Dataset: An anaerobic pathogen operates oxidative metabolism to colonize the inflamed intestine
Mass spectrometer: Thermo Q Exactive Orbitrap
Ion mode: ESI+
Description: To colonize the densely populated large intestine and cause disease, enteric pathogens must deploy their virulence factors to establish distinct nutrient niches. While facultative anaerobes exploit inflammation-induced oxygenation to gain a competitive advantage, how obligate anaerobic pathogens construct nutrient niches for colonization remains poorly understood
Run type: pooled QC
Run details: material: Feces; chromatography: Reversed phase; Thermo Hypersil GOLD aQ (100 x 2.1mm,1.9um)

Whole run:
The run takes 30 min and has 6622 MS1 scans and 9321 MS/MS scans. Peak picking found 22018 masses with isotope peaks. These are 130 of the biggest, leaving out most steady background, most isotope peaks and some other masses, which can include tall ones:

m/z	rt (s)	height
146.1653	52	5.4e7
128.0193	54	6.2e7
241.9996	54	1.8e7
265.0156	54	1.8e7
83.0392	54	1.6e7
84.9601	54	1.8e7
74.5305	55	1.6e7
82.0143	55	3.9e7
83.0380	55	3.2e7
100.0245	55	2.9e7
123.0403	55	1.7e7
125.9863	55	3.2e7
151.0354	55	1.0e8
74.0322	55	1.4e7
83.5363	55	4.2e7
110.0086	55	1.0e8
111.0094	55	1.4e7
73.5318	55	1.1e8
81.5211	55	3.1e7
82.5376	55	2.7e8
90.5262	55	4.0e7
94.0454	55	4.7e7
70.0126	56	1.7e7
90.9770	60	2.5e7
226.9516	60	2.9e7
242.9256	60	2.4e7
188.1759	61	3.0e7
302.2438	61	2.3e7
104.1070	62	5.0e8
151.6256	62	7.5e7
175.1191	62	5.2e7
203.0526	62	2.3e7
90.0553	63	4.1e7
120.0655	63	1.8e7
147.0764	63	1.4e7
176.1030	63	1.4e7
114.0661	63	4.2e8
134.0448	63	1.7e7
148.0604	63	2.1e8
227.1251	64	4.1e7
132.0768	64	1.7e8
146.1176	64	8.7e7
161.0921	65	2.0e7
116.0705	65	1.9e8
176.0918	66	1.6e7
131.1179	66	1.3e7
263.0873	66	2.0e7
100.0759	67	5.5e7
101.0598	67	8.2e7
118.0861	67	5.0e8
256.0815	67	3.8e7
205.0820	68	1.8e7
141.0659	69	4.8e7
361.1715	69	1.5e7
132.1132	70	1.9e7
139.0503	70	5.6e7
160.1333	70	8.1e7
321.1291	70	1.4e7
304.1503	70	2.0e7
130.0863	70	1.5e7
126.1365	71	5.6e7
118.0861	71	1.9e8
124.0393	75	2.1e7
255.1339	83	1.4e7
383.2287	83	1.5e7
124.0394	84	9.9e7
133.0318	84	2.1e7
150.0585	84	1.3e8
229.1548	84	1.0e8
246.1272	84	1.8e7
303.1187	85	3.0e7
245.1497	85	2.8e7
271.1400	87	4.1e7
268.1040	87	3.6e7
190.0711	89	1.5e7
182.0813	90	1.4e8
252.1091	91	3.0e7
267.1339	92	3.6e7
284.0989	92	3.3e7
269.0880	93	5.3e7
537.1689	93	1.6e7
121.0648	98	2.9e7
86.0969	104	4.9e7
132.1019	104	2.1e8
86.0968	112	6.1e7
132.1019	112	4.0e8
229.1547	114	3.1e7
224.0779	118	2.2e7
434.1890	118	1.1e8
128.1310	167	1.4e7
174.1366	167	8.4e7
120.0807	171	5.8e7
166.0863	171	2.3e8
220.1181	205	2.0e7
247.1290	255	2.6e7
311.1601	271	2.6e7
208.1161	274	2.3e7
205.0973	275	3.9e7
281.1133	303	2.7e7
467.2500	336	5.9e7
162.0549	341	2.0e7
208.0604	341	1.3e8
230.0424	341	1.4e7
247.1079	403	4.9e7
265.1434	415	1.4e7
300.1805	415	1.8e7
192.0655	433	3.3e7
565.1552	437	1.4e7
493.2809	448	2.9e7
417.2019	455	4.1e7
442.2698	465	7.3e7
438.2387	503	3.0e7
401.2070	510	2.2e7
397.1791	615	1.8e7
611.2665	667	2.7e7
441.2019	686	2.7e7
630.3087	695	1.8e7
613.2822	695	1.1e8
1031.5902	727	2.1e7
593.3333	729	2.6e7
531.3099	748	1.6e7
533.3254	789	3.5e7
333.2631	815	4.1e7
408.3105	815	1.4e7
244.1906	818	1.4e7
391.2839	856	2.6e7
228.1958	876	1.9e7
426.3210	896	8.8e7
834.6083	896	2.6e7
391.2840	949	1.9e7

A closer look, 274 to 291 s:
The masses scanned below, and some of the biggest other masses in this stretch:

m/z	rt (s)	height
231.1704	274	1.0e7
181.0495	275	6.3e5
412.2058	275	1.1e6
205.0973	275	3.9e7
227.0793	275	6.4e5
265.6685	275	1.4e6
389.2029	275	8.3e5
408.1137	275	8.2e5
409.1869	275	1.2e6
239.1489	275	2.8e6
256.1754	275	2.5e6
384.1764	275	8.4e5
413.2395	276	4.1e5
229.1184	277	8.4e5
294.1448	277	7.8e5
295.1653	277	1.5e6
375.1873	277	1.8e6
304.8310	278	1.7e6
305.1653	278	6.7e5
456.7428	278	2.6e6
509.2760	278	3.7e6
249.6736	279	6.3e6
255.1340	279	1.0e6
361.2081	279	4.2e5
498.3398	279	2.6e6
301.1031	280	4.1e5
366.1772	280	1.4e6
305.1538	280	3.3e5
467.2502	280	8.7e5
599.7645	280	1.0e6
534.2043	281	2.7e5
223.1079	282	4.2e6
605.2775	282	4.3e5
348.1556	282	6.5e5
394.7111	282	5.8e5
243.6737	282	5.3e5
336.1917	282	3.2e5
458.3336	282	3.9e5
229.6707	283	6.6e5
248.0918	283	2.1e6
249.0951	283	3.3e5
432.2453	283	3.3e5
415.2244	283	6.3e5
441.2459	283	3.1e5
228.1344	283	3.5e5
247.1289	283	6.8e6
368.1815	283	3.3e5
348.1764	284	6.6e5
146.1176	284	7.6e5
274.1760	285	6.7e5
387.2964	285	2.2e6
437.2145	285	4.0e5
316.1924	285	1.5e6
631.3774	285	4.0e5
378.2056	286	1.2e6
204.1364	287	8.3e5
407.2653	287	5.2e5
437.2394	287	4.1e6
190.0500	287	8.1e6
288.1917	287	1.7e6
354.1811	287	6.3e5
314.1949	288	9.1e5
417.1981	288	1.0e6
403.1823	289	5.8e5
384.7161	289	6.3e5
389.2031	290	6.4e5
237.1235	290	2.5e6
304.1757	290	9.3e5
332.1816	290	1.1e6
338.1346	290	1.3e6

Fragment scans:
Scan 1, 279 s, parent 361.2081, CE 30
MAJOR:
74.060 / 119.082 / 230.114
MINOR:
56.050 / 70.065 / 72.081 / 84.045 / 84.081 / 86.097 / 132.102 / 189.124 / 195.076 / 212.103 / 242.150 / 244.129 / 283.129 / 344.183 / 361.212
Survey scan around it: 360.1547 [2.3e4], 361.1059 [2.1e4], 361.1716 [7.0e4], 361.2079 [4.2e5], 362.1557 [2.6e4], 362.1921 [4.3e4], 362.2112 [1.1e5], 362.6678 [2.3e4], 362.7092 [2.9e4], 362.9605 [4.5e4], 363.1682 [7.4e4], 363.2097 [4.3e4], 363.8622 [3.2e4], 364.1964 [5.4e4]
Likely formula C15H28N4O6 ([M+H]+, ion C15H29N4O6+).
Possible structures for C15H28N4O6 [M+H]+ (probability):
- Thr-Gln-Leu, CC(C)CC(NC(=O)C(CCC(N)=O)NC(=O)C(N)C(C)O)C(=O)O, p=0.17
- Thr-Gln-Ile, CCC(C)C(NC(=O)C(CCC(N)=O)NC(=O)C(N)C(C)O)C(=O)O, p=0.09
- other, p=0.74
Fragment ions:
- 56.050 = C3H6N+
- 70.065 = C4H8N+
- 72.081 = C4H10N+
- 74.060 = C3H8NO+
- 84.045 = C4H6NO+
- 84.081 = C5H10N+
- 86.097 = C5H12N+
- 119.082 = C4H11N2O2+
- 132.102 = C6H14NO2+
- 189.124 = C8H17N2O3+ (C7H12N2O3 lost)
- 195.076 = C9H11N2O3+
- 212.103 = C9H14N3O3+ (C6H15NO3 lost)
- 230.114 = C9H16N3O4+ (C6H13NO2 lost)
- 242.150 = C11H20N3O3+ (C4H9NO3 lost)
- 244.129 = C10H18N3O4+ (C5H11NO2 lost)
- 283.129 = C13H19N2O5+
- 344.183 = C15H26N3O6+ (NH3 lost)
- 361.212 = C15H29N4O6+ precursor

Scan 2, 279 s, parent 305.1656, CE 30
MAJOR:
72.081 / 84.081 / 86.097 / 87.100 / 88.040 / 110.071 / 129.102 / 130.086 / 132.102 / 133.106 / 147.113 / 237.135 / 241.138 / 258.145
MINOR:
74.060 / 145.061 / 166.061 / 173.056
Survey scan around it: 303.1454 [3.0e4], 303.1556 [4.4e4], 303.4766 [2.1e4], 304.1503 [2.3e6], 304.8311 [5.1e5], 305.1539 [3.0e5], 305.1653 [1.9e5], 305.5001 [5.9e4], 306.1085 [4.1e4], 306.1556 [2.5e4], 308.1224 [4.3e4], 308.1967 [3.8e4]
Small ions: 147.113 C6H15N2O2+, 145.061 C5H9N2O3+, 132.102 C6H14NO2+, 130.086 C6H12NO2+, 129.102 C6H13N2O+, 110.071 C5H8N3+, 88.040 C3H6NO2+, 86.097 C5H12N+, 84.081 C5H10N+, 74.060 C3H8NO+, 72.081 C4H10N+. No formula scored well. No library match. The spectrum may be mixed.

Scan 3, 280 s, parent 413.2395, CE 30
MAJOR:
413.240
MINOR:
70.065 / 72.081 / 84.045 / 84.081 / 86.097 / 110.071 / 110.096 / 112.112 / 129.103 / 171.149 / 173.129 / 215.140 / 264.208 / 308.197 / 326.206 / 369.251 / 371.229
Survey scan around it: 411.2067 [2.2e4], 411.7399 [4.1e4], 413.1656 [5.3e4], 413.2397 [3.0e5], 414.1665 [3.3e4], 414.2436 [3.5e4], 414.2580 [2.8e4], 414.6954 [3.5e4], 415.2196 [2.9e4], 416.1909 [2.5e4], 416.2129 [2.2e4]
Mass differences fit C2H2O to 371.229, CO2 to 369.251. Ranked ion formulas (unconfirmed): C19H33N4O6+, score 0.60. Top candidate: [M+H]+ of C19H32N4O6. If C19H33N4O6+: assigned product ions: 371.229 C17H31N4O5+, 369.251 C18H33N4O4+, 308.197 C16H26N3O3+, 264.208 C15H26N3O+, 215.140 C10H19N2O3+, 173.129 C8H17N2O2+, 171.149 C9H19N2O+, 129.103 C6H13N2O+, 112.112 C7H14N+, 110.096 C7H12N+, 110.071 C5H8N3+, 86.097 C5H12N+, 84.081 C5H10N+, 84.045 C4H6NO+, 72.081 C4H10N+, 70.065 C4H8N+. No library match.

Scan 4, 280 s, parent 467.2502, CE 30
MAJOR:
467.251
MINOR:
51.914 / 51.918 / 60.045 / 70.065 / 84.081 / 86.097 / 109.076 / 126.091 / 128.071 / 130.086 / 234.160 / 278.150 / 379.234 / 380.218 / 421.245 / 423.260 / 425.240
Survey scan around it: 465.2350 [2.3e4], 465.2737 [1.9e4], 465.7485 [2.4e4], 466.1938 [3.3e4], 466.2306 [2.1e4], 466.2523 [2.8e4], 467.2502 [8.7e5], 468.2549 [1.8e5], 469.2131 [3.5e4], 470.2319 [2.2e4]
Likely formula C22H34N4O7 ([M+H]+, ion C22H35N4O7+). Likely class: Carboxylic acids and derivatives.
Fragment ions:
- 60.045 = C2H6NO+
- 70.065 = C4H8N+
- 84.081 = C5H10N+
- 86.097 = C5H12N+
- 109.076 = C6H9N2+
- 126.091 = C7H12NO+
- 128.071 = C6H10NO2+
- 130.086 = C6H12NO2+
- 234.160 = C13H20N3O+
- 278.150 = C14H20N3O3+ (C8H15NO4 lost)
- 379.234 = C19H31N4O4+ (C3H4O3 lost)
- 380.218 = C19H30N3O5+ (C3H5NO2 lost)
- 421.245 = C21H33N4O5+ (CH2O2 lost)
- 423.260 = C21H35N4O5+ (CO2 lost)
- 425.240 = C20H33N4O6+ (C2H2O lost)
- 467.251 = C22H35N4O7+ precursor

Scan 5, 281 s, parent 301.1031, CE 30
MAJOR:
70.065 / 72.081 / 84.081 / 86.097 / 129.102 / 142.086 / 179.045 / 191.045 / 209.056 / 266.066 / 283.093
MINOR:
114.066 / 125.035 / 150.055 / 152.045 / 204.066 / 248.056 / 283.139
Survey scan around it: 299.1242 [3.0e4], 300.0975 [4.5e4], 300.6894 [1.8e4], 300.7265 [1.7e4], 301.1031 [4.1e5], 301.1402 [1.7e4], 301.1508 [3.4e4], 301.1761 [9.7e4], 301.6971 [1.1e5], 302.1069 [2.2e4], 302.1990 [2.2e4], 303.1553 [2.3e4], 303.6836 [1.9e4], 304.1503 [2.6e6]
Likely formula C12H16N2O7 ([M+H]+, ion C12H17N2O7+).
Fragment ions:
- 70.065 = C4H8N+
- 72.081 = C4H10N+
- 84.081 = C5H10N+
- 86.097 = C5H12N+
- 125.035 = C5H5N2O2+ (C7H12O5 lost)
- 129.102 = C6H13N2O+ (C6H4O6 lost)
- 142.086 = C7H12NO2+ (C5H5NO5 lost)
- 150.055 = C8H8NO2+ (C4H9NO5 lost)
- 179.045 = C8H7N2O3+ (C4H10O4 lost)
- 191.045 = C9H7N2O3+
- 204.066 = C11H10NO3+
- 209.056 = C9H9N2O4+ (C3H8O3 lost)
- 248.056 = C12H10NO5+ (2 H2O + NH3 lost)
- 266.066 = C12H12NO6+ (H2O + NH3 lost)
- 283.093 = C12H15N2O6+ (H2O lost)

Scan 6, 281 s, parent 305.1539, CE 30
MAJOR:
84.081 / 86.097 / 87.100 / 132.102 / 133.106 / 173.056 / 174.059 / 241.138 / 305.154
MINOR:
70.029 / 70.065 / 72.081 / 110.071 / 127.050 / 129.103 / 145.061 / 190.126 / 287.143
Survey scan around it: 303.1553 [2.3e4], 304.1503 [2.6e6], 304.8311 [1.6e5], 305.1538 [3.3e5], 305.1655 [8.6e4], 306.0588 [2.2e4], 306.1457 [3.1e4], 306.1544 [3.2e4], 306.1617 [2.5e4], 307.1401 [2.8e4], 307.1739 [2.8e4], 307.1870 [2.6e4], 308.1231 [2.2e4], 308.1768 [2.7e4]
Likely formula C12H21N3O6 ([M+H]+, ion C12H22N3O6+). What was isolated is the M+1 isotope of that ion.

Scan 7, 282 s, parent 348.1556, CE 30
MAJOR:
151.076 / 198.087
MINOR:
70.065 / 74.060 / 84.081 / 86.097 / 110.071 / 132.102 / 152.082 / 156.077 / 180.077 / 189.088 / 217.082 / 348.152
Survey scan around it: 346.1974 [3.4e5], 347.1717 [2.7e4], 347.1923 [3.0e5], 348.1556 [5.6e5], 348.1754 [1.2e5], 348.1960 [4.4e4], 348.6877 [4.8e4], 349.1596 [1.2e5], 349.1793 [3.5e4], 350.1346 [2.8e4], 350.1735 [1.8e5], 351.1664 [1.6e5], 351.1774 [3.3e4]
Likely formula C17H21N3O5 ([M+H]+, ion C17H22N3O5+).
Fragment ions:
- 70.065 = C4H8N+
- 74.060 = C3H8NO+
- 84.081 = C5H10N+
- 86.097 = C5H12N+
- 110.071 = C5H8N3+
- 132.102 = C6H14NO2+
- 151.076 = C9H11O2+ (C8H11N3O3 lost)
- 152.082 = C7H10N3O+ (C10H12O4 lost)
- 156.077 = C6H10N3O2+ (C11H12O3 lost)
- 180.077 = C8H10N3O2+ (C9H12O3 lost)
- 189.088 = C7H13N2O4+ (C10H9NO lost)
- 198.087 = C8H12N3O3+ (C9H10O2 lost)
- 217.082 = C8H13N2O5+ (C9H9N lost)
- 348.152 = C17H22N3O5+ precursor

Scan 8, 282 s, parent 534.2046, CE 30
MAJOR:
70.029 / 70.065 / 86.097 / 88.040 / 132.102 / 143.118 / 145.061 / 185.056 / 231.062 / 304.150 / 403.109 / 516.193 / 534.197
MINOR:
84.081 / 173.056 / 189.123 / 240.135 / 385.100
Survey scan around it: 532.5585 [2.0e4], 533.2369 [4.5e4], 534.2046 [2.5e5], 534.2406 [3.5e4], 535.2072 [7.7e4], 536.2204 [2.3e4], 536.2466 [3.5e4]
Ranked ion formulas (unconfirmed): C20H32N5O12+, score 0.67. Top candidate: [M+H]+ of C20H31N5O12. If C20H32N5O12+: fragments: 516.193 C20H30N5O11+, 403.109 C14H19N4O10+, 385.100 C14H17N4O9+, 304.150 C12H22N3O6+, 240.135 C11H18N3O3+, 231.062 C8H11N2O6+, 189.123 C8H17N2O3+, 185.056 C7H9N2O4+, 173.056 C6H9N2O4+, 145.061 C5H9N2O3+, 143.118 C7H15N2O+, 132.102 C6H14NO2+, 88.040 C3H6NO2+, 86.097 C5H12N+, 84.081 C5H10N+, 70.065 C4H8N+, 70.029 C3H4NO+. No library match.

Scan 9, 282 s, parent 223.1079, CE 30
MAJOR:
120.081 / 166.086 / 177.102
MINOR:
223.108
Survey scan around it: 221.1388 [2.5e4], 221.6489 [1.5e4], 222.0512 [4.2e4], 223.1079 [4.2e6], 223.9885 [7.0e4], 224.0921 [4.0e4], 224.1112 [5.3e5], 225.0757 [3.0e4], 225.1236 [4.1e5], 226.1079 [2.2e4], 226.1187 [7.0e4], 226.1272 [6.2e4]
Neutral formula C11H14N2O3 ([M+H]+); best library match Glycyl-L-phenylalanine, SMILES N(C(=O)CN)C(Cc1ccccc1)C(=O)O. (Organic acids and derivatives > Carboxylic acids and derivatives).
Fragment ions:
- 120.081 = C8H10N+ phenylalanine immonium
- 166.086 = C9H12NO2+ (*NC(Cc1ccccc1)C(=O)O)
- 177.102 = C10H13N2O+ (CH2O2 lost)
- 223.108 = C11H15N2O3+ precursor

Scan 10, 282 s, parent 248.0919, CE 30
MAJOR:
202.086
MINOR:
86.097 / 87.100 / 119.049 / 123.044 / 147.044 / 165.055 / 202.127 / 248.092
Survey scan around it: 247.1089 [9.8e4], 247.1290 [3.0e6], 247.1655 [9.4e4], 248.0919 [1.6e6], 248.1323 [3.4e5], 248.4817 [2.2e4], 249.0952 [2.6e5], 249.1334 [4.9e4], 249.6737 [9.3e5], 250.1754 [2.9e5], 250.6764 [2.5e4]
Likely formula C13H13NO4 ([M+H]+, ion C13H14NO4+). Likely class: Carboxylic acids and derivatives.
Fragment ions:
- 119.049 = C8H7O+ (C5H7NO3 lost)
- 123.044 = C7H7O2+ (C6H7NO2 lost)
- 147.044 = C9H7O2+ (C4H7NO2 lost)
- 165.055 = C9H9O3+ (C4H5NO lost)
- 202.086 = C12H12NO2+ (CH2O2 lost)
- 248.092 = C13H14NO4+ precursor

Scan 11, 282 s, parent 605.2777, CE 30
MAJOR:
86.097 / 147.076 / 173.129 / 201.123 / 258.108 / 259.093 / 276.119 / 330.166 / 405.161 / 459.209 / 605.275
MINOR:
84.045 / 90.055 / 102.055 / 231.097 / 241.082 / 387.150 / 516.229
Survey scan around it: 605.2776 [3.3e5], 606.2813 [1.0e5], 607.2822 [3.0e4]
Likely formula C24H40N6O12 ([M+H]+, ion C24H41N6O12+).
Fragment ions:
- 84.045 = C4H6NO+
- 86.097 = C5H12N+
- 90.055 = C3H8NO2+
- 102.055 = C4H8NO2+
- 147.076 = C5H11N2O3+
- 173.129 = C8H17N2O2+
- 201.123 = C9H17N2O3+
- 231.097 = C9H15N2O5+
- 241.082 = C10H13N2O5+
- 258.108 = C10H16N3O5+
- 259.093 = C10H15N2O6+
- 276.119 = C10H18N3O6+
- 330.166 = C14H24N3O6+
- 405.161 = C15H25N4O9+
- 459.209 = C19H31N4O9+ (C5H10N2O3 lost)
- 516.229 = C21H34N5O10+ (C3H7NO2 lost)
- 605.275 = C24H41N6O12+ precursor

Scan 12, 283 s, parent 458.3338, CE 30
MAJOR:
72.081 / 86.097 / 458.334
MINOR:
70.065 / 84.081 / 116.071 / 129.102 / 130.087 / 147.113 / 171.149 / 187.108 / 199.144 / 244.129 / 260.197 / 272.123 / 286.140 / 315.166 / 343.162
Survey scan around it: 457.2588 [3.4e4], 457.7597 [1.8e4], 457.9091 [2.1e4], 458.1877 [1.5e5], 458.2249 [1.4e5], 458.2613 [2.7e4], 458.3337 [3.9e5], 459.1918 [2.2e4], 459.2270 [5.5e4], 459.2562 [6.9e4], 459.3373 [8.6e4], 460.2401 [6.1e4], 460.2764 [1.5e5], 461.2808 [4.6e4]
Likely formula C22H43N5O5 ([M+H]+, ion C22H44N5O5+).
Possible structures for C22H43N5O5 [M+H]+ (probability):
- CC(C)CC(NC(=O)C(NC(=O)C(N)C(C)C)C(C)C)C(=O)NC(CCCCN)C(=O)O (in silico), p=0.08
- CCC(C)C(NC(=O)C(NC(=O)C(N)C(C)C)C(C)C)C(=O)NC(CCCCN)C(=O)O (in silico), p=0.03
- other, p=0.89
Fragment ions:
- 70.065 = C4H8N+
- 72.081 = C4H10N+
- 84.081 = C5H10N+
- 86.097 = C5H12N+
- 116.071 = C5H10NO2+
- 129.102 = C6H13N2O+
- 130.087 = C6H12NO2+
- 147.113 = C6H15N2O2+
- 171.149 = C9H19N2O+
- 187.108 = C8H15N2O3+
- 199.144 = C10H19N2O2+
- 244.129 = C10H18N3O4+
- 260.197 = C12H26N3O3+ (C10H18N2O2 lost)
- 272.123 = C11H18N3O5+ (C11H26N2 lost)
- 286.140 = C12H20N3O5+ (C10H24N2 lost)
- 315.166 = C13H23N4O5+ (C9H21N lost)
- 458.334 = C22H44N5O5+ precursor

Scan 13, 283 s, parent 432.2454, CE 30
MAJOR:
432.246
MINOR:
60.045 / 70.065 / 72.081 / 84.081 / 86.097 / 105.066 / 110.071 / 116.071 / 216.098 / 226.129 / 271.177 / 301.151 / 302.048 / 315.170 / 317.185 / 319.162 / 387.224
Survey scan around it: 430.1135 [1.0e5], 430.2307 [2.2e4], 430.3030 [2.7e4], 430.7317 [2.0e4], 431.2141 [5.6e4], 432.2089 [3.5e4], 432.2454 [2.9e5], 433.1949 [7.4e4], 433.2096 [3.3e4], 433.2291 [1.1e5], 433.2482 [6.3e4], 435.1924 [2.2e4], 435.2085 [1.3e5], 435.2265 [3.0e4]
Best ion formula, uncertain: C18H34N5O7+.
Fragment ions:
- 60.045 = C2H6NO+
- 70.065 = C4H8N+
- 72.081 = C4H10N+
- 84.081 = C5H10N+
- 86.097 = C5H12N+
- 105.066 = C3H9N2O2+
- 110.071 = C5H8N3+
- 116.071 = C5H10NO2+
- 216.098 = C8H14N3O4+
- 226.129 = C8H20NO6+
- 271.177 = C12H23N4O3+ (C6H11NO4 lost)
- 301.151 = C12H21N4O5+ (C6H13NO2 lost)
- 315.170 = C16H21N5O2+•
- 319.162 = C12H23N4O6+ (C6H11NO lost)
- 387.224 = C17H31N4O6+ (CH3NO lost)
- 432.246 = C18H34N5O7+ precursor

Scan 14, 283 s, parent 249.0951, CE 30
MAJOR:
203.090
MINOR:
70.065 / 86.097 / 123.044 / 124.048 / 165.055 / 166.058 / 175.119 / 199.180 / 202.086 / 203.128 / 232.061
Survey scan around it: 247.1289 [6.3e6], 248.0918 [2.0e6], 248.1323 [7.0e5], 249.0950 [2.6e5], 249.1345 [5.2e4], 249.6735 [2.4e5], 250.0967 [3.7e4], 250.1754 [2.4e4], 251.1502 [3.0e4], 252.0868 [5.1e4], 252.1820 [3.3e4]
The ion is C13H14NO4+. What was isolated is the M+1 isotope of that ion. The spectrum may be mixed.

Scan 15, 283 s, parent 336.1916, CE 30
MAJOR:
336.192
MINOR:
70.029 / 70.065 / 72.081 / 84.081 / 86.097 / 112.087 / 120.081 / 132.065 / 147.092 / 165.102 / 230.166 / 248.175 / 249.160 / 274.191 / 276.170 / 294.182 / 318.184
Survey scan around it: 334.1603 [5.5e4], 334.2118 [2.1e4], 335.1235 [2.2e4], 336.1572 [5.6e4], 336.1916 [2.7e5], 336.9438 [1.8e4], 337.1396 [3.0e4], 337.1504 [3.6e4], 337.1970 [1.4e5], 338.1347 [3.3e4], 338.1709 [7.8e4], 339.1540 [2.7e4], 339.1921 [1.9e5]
Mass differences fit C2H2O to 294.182, C2H4O2 to 276.170. Small ions: 147.092 C9H11N2+, 132.065 C5H10NO3+, 120.081 C8H10N+, 112.087 C5H10N3+, 86.097 C5H12N+, 84.081 C5H10N+, 72.081 C4H10N+, 70.065 C4H8N+, 70.029 C3H4NO+. No formula scored well. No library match.

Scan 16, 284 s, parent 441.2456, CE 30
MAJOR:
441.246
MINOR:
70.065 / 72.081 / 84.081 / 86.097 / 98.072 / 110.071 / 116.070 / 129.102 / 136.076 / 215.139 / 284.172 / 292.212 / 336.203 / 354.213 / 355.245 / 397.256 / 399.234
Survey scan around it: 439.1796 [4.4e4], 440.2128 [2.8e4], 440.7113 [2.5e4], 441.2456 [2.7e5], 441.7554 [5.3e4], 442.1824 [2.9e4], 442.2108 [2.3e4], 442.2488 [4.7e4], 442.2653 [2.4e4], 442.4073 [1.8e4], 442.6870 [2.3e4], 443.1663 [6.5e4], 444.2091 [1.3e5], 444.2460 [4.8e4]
Mass differences fit CO2 to 397.256, C3H2O3 to 355.245. Small ions: 136.076 C8H10NO+, 129.102 C6H13N2O+, 116.070 C5H10NO2+, 110.071 C5H8N3+, 98.072 C4H8N3+, 86.097 C5H12N+, 84.081 C5H10N+, 72.081 C4H10N+, 70.065 C4H8N+. No formula scored well. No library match.

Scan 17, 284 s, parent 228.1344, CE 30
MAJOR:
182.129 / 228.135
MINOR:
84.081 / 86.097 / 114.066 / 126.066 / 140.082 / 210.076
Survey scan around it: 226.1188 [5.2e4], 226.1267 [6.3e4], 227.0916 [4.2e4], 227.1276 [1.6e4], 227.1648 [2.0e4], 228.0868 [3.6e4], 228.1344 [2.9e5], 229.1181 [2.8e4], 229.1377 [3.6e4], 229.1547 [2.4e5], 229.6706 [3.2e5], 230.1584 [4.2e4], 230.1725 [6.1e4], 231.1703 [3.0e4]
Likely formula C10H17N3O3 ([M+H]+, ion C10H18N3O3+). Likely class: Carboxylic acids and derivatives.
Fragment ions:
- 84.081 = C5H10N+ (C5H8N2O3 lost)
- 86.097 = C5H12N+ (C5H6N2O3 lost)
- 114.066 = C4H8N3O+ (C6H10O2 lost)
- 126.066 = C5H8N3O+ (C5H10O2 lost)
- 140.082 = C6H10N3O+ (C4H8O2 lost)
- 182.129 = C9H16N3O+ (CH2O2 lost)
- 228.135 = C10H18N3O3+ precursor

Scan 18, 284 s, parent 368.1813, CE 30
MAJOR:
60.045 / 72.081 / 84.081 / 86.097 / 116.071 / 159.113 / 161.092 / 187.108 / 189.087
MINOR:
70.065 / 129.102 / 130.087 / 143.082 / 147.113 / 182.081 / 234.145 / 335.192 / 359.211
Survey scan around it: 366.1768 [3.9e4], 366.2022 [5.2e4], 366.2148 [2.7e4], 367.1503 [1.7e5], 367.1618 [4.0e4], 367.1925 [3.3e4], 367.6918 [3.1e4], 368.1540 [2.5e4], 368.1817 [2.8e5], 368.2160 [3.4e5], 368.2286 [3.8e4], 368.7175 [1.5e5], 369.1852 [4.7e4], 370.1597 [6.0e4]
[M+H]+ of C17H25N3O6; a weak lead is Ser-Val-Tyr, CC(C)C(NC(=O)C(N)CO)C(=O)NC(Cc1ccc(O)cc1)C(=O)O or something close to it. The spectrum may be mixed.
Possible structures for C17H25N3O6 [M+H]+ (probability):
- Ser-Val-Tyr, CC(C)C(NC(=O)C(N)CO)C(=O)NC(Cc1ccc(O)cc1)C(=O)O, p=0.28
- other, p=0.72
Fragment ions:
- 60.045 = C2H6NO+
- 70.065 = C4H8N+
- 72.081 = C4H10N+
- 84.081 = C5H10N+
- 86.097 = C5H12N+
- 116.071 = C5H10NO2+
- 129.102 = C6H13N2O+
- 130.087 = C6H12NO2+
- 143.082 = C6H11N2O2+
- 147.113 = C6H15N2O2+
- 159.113 = C7H15N2O2+
- 161.092 = C6H13N2O3+
- 182.081 = C9H12NO3+ (C8H14N2O3 lost)
- 187.108 = C8H15N2O3+ (C9H11NO3 lost)
- 189.087 = C7H13N2O4+ (C10H13NO2 lost)
- 234.145 = C9H20N3O4+ (C8H6O2 lost)

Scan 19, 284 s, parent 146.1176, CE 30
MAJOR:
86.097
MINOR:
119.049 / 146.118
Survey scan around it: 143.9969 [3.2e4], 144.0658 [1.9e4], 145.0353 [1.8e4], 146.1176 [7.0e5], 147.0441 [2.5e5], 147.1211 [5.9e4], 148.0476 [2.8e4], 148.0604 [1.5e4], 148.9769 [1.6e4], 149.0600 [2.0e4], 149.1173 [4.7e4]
The ion is C7H16NO2+. Likely class: Carboxylic acids and derivatives.
Fragment ions:
- 86.097 = C5H12N+ (C2H4O2 lost)
- 146.118 = C7H16NO2+ precursor

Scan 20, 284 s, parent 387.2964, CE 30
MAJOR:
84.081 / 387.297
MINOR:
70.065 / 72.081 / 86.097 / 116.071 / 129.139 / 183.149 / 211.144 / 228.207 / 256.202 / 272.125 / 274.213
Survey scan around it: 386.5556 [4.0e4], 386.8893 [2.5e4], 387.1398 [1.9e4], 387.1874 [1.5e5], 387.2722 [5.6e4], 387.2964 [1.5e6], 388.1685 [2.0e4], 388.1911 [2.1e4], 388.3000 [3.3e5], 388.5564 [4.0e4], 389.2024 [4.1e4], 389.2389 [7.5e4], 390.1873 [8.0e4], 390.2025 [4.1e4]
Likely formula C19H38N4O4 ([M+H]+, ion C19H39N4O4+). Likely class: Carboxylic acids and derivatives.
Fragment ions:
- 70.065 = C4H8N+
- 72.081 = C4H10N+
- 84.081 = C5H10N+
- 86.097 = C5H12N+
- 116.071 = C5H10NO2+
- 129.139 = C7H17N2+
- 183.149 = C10H19N2O+
- 211.144 = C11H19N2O2+ (C8H20N2O2 lost)
- 228.207 = C12H26N3O+ (C7H13NO3 lost)
- 256.202 = C13H26N3O2+ (C6H13NO2 lost)
- 274.213 = C13H28N3O3+ (C6H11NO lost)
- 387.297 = C19H39N4O4+ precursor

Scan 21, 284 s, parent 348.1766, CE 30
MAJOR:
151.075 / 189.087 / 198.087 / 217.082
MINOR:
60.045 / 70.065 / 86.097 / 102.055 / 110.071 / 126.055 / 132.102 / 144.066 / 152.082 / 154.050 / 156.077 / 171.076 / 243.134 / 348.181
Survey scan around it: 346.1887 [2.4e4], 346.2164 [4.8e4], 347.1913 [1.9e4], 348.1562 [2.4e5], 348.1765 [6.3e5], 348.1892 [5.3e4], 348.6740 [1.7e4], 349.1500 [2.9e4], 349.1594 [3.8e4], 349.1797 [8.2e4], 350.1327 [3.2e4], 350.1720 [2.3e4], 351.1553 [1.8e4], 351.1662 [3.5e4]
Likely formula C14H25N3O7 ([M+H]+, ion C14H26N3O7+).
Possible structures for C14H25N3O7 [M+H]+ (probability):
- Ser-Glu-Leu, CC(C)CC(NC(=O)C(CCC(=O)O)NC(=O)C(N)CO)C(=O)O, p=0.24
- Ser-Glu-Ile, CCC(C)C(NC(=O)C(CCC(=O)O)NC(=O)C(N)CO)C(=O)O, p=0.07
- other, p=0.69
Fragment ions:
- 60.045 = C2H6NO+
- 70.065 = C4H8N+
- 86.097 = C5H12N+
- 102.055 = C4H8NO2+
- 110.071 = C5H8N3+
- 126.055 = C6H8NO2+
- 132.102 = C6H14NO2+
- 144.066 = C6H10NO3+
- 151.075 = C9H11O2+ (C5H15N3O5 lost)
- 152.082 = C7H10N3O+ (C7H16O6 lost)
- 154.050 = C7H8NO3+ (C7H18N2O4 lost)
- 156.077 = C6H10N3O2+ (C8H16O5 lost)
- 171.076 = C7H11N2O3+ (C7H15NO4 lost)
- 189.087 = C7H13N2O4+ (C7H13NO3 lost)
- 198.087 = C8H12N3O3+ (C6H14O4 lost)
- 217.082 = C8H13N2O5+ (C6H13NO2 lost)
- 243.134 = C11H19N2O4+ (C3H7NO3 lost)

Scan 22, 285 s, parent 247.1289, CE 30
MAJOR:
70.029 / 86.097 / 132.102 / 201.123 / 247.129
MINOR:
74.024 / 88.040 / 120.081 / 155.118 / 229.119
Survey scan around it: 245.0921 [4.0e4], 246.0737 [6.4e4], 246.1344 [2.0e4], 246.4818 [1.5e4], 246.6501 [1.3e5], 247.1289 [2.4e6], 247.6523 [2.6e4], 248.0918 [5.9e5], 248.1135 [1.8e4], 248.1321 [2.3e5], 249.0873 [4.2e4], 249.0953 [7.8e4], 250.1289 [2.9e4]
The ion is C10H19N2O5+.
Fragment ions:
- 70.029 = C3H4NO+ (C7H15NO4 lost)
- 74.024 = C2H4NO2+ (C8H15NO3 lost)
- 86.097 = C5H12N+ (C5H7NO5 lost)
- 88.040 = C3H6NO2+ (C7H13NO3 lost)
- 120.081 = C8H10N+
- 132.102 = C6H14NO2+ (C4H5NO3 lost)
- 155.118 = C8H15N2O+ (C2H4O4 lost)
- 201.123 = C9H17N2O3+ (CH2O2 lost)
- 229.119 = C10H17N2O4+ (H2O lost)
- 247.129 = C10H19N2O5+ precursor

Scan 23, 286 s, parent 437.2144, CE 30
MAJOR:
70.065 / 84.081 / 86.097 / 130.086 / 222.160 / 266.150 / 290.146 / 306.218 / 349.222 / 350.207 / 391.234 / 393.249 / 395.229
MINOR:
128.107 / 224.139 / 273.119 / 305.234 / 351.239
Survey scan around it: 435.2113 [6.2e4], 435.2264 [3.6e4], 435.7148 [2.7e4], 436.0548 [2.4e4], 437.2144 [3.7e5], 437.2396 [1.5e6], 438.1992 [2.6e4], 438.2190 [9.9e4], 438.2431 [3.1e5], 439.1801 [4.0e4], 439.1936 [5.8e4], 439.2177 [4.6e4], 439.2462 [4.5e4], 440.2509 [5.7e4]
The ion is C19H29N6O6+. Likely class: Polypeptides. A better scan would help confirm this. The spectrum may be mixed.
Fragment ions:
- 70.065 = C4H8N+
- 84.081 = C5H10N+
- 86.097 = C5H12N+
- 128.107 = C7H14NO+
- 130.086 = C6H12NO2+
- 222.160 = C12H20N3O+
- 224.139 = C11H18N3O2+
- 266.150 = C13H20N3O3+ (C6H9N3O3 lost)
- 273.119 = C10H17N4O5+ (C9H12N2O lost)
- 290.146 = C10H20N5O5+ (C9H9NO lost)
- 305.234 = C17H29N4O+ (C2N2O5 lost)
- 306.218 = C17H28N3O2+ (C2HN3O4 lost)
- 350.207 = C18H28N3O4+ (CHN3O2 lost)

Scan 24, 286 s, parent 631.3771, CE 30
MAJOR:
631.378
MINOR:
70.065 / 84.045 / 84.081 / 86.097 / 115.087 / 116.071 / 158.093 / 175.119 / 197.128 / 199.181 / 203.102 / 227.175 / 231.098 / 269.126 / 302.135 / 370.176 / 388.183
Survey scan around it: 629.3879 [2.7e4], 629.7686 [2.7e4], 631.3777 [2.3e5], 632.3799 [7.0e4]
Likely formula C27H50N8O9 ([M+H]+, ion C27H51N8O9+). Likely class: Polypeptides.
Fragment ions:
- 70.065 = C4H8N+
- 84.045 = C4H6NO+
- 84.081 = C5H10N+
- 86.097 = C5H12N+
- 115.087 = C5H11N2O+
- 116.071 = C5H10NO2+
- 158.093 = C6H12N3O2+
- 175.119 = C6H15N4O2+
- 197.128 = C10H17N2O2+
- 199.181 = C11H23N2O+
- 203.102 = C8H15N2O4+
- 227.175 = C12H23N2O2+
- 231.098 = C9H15N2O5+
- 269.126 = C12H13N8+
- 302.135 = C12H20N3O6+
- 388.183 = C15H26N5O7+
- 631.378 = C27H51N8O9+ precursor

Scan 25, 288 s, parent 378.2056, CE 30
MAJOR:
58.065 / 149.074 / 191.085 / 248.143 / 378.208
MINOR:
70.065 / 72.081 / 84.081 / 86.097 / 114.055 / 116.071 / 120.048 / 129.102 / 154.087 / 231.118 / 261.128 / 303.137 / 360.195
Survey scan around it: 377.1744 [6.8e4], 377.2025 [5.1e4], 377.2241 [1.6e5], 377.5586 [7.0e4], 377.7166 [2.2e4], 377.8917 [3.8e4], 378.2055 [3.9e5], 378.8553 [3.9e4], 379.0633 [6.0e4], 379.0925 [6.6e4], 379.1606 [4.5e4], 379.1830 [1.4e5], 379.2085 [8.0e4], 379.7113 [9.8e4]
Likely formula C16H31N3O5S ([M+H]+, ion C16H32N3O5S+). Likely class: Carboxylic acids and derivatives.
Fragment ions:
- 58.065 = C3H8N+
- 70.065 = C4H8N+
- 72.081 = C4H10N+
- 84.081 = C5H10N+
- 86.097 = C5H12N+
- 114.055 = C5H8NO2+
- 116.071 = C5H10NO2+
- 120.048 = C4H10NOS+
- 129.102 = C6H13N2O+
- 149.074 = C5H13N2OS+
- 154.087 = C8H12NO2+
- 248.143 = C10H22N3O2S+ (C6H10O3 lost)
- 303.137 = C13H23N2O4S+ (C3H9NO lost)
- 360.195 = C16H30N3O4S+ (H2O lost)
- 378.208 = C16H32N3O5S+ precursor

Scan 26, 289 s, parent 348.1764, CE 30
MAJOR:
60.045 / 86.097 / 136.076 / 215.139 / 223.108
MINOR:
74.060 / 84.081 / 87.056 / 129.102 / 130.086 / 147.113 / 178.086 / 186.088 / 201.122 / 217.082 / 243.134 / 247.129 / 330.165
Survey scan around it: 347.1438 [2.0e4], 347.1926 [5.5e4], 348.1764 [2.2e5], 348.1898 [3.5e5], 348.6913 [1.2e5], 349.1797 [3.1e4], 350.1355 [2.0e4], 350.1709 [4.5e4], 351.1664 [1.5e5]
Likely formula C14H25N3O7 ([M+H]+, ion C14H26N3O7+).
Fragment ions:
- 60.045 = C2H6NO+
- 74.060 = C3H8NO+
- 84.081 = C5H10N+
- 86.097 = C5H12N+
- 87.056 = C3H7N2O+
- 129.102 = C6H13N2O+
- 130.086 = C6H12NO2+
- 136.076 = C8H10NO+
- 147.113 = C6H15N2O2+
- 178.086 = C10H12NO2+
- 186.088 = C7H12N3O3+ (C7H14O4 lost)
- 215.139 = C10H19N2O3+ (C4H7NO4 lost)
- 217.082 = C8H13N2O5+ (C6H13NO2 lost)
- 223.108 = C11H15N2O3+
- 243.134 = C11H19N2O4+ (C3H7NO3 lost)
- 247.129 = C10H19N2O5+ (C4H7NO2 lost)

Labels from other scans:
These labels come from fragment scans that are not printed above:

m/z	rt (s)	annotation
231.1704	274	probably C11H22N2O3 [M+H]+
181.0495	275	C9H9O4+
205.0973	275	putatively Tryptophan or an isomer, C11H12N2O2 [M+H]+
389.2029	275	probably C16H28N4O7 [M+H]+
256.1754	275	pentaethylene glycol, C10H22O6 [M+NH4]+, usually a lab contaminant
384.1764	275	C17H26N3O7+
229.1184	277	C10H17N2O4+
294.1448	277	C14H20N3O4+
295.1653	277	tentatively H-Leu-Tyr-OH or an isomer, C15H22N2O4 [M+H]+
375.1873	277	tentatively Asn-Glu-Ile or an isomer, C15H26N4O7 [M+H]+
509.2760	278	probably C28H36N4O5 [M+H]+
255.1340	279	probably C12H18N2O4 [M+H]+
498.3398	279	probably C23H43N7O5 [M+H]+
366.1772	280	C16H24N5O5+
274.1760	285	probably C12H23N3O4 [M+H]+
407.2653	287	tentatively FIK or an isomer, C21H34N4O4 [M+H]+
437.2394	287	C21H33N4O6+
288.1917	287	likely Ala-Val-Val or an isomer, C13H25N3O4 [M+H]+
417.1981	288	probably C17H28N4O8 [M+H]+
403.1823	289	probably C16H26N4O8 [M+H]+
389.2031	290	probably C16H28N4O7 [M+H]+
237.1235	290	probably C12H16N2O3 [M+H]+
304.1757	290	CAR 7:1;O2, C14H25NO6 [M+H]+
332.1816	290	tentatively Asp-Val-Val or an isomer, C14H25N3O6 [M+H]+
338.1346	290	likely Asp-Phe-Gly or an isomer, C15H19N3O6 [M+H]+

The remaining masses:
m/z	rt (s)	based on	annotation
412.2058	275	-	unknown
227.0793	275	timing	probably [M+Na]+ of the molecule that gives 205.0973 (putatively Tryptophan or an isomer)
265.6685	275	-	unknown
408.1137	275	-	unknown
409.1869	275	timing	probably [2M+H]+ of the molecule that gives 205.0973 (putatively Tryptophan or an isomer)
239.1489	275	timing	probably [M+H]+ of the molecule that gives 256.1754 (pentaethylene glycol), usually a lab contaminant
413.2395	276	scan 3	unknown
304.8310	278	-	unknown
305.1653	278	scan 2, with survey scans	probably an isotope peak of 304.8310
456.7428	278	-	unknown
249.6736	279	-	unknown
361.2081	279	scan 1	probably C15H28N4O6 [M+H]+
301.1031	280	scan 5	probably C12H16N2O7 [M+H]+
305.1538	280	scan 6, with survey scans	probably an isotope peak of 304.1503
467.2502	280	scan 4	probably C22H34N4O7 [M+H]+
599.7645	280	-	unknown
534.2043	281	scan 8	unknown
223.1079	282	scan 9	putatively Glycyl-L-phenylalanine, C11H14N2O3 [M+H]+
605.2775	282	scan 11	probably C24H40N6O12 [M+H]+
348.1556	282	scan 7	probably C17H21N3O5 [M+H]+
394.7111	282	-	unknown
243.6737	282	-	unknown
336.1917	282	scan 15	unknown
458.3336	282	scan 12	probably C22H43N5O5 [M+H]+
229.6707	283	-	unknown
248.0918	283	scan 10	probably C13H13NO4 [M+H]+
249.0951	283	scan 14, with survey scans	probably an isotope peak of 248.0918
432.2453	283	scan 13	tentatively C18H34N5O7+
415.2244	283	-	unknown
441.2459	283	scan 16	unknown
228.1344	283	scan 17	probably C10H17N3O3 [M+H]+
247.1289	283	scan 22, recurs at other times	C10H19N2O5+ (perhaps background, or a peak's tail)
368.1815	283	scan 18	tentatively Ser-Val-Tyr or an isomer, C17H25N3O6 [M+H]+ (the spectrum may be mixed)
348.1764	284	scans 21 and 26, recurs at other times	probably C14H25N3O7 [M+H]+ (perhaps background, or a peak's tail)
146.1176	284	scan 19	C7H16NO2+
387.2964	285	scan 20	probably C19H38N4O4 [M+H]+
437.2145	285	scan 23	probably C19H29N6O6+ (the spectrum may be mixed)
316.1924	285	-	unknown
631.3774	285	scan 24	probably C27H50N8O9 [M+H]+
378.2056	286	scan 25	probably C16H31N3O5S [M+H]+
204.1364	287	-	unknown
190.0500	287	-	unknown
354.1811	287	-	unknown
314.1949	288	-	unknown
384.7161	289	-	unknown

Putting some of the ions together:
- At 275 s, 3 masses probably come from one molecule, putatively Tryptophan or an isomer (C11H12N2O2): 205.0973 [M+H]+, 227.0793 [M+Na]+ and 409.1869 [2M+H]+.
- At 275 s, 2 masses probably come from one molecule, pentaethylene glycol (C10H22O6), usually a lab contaminant: 256.1754 [M+NH4]+ and 239.1489 [M+H]+.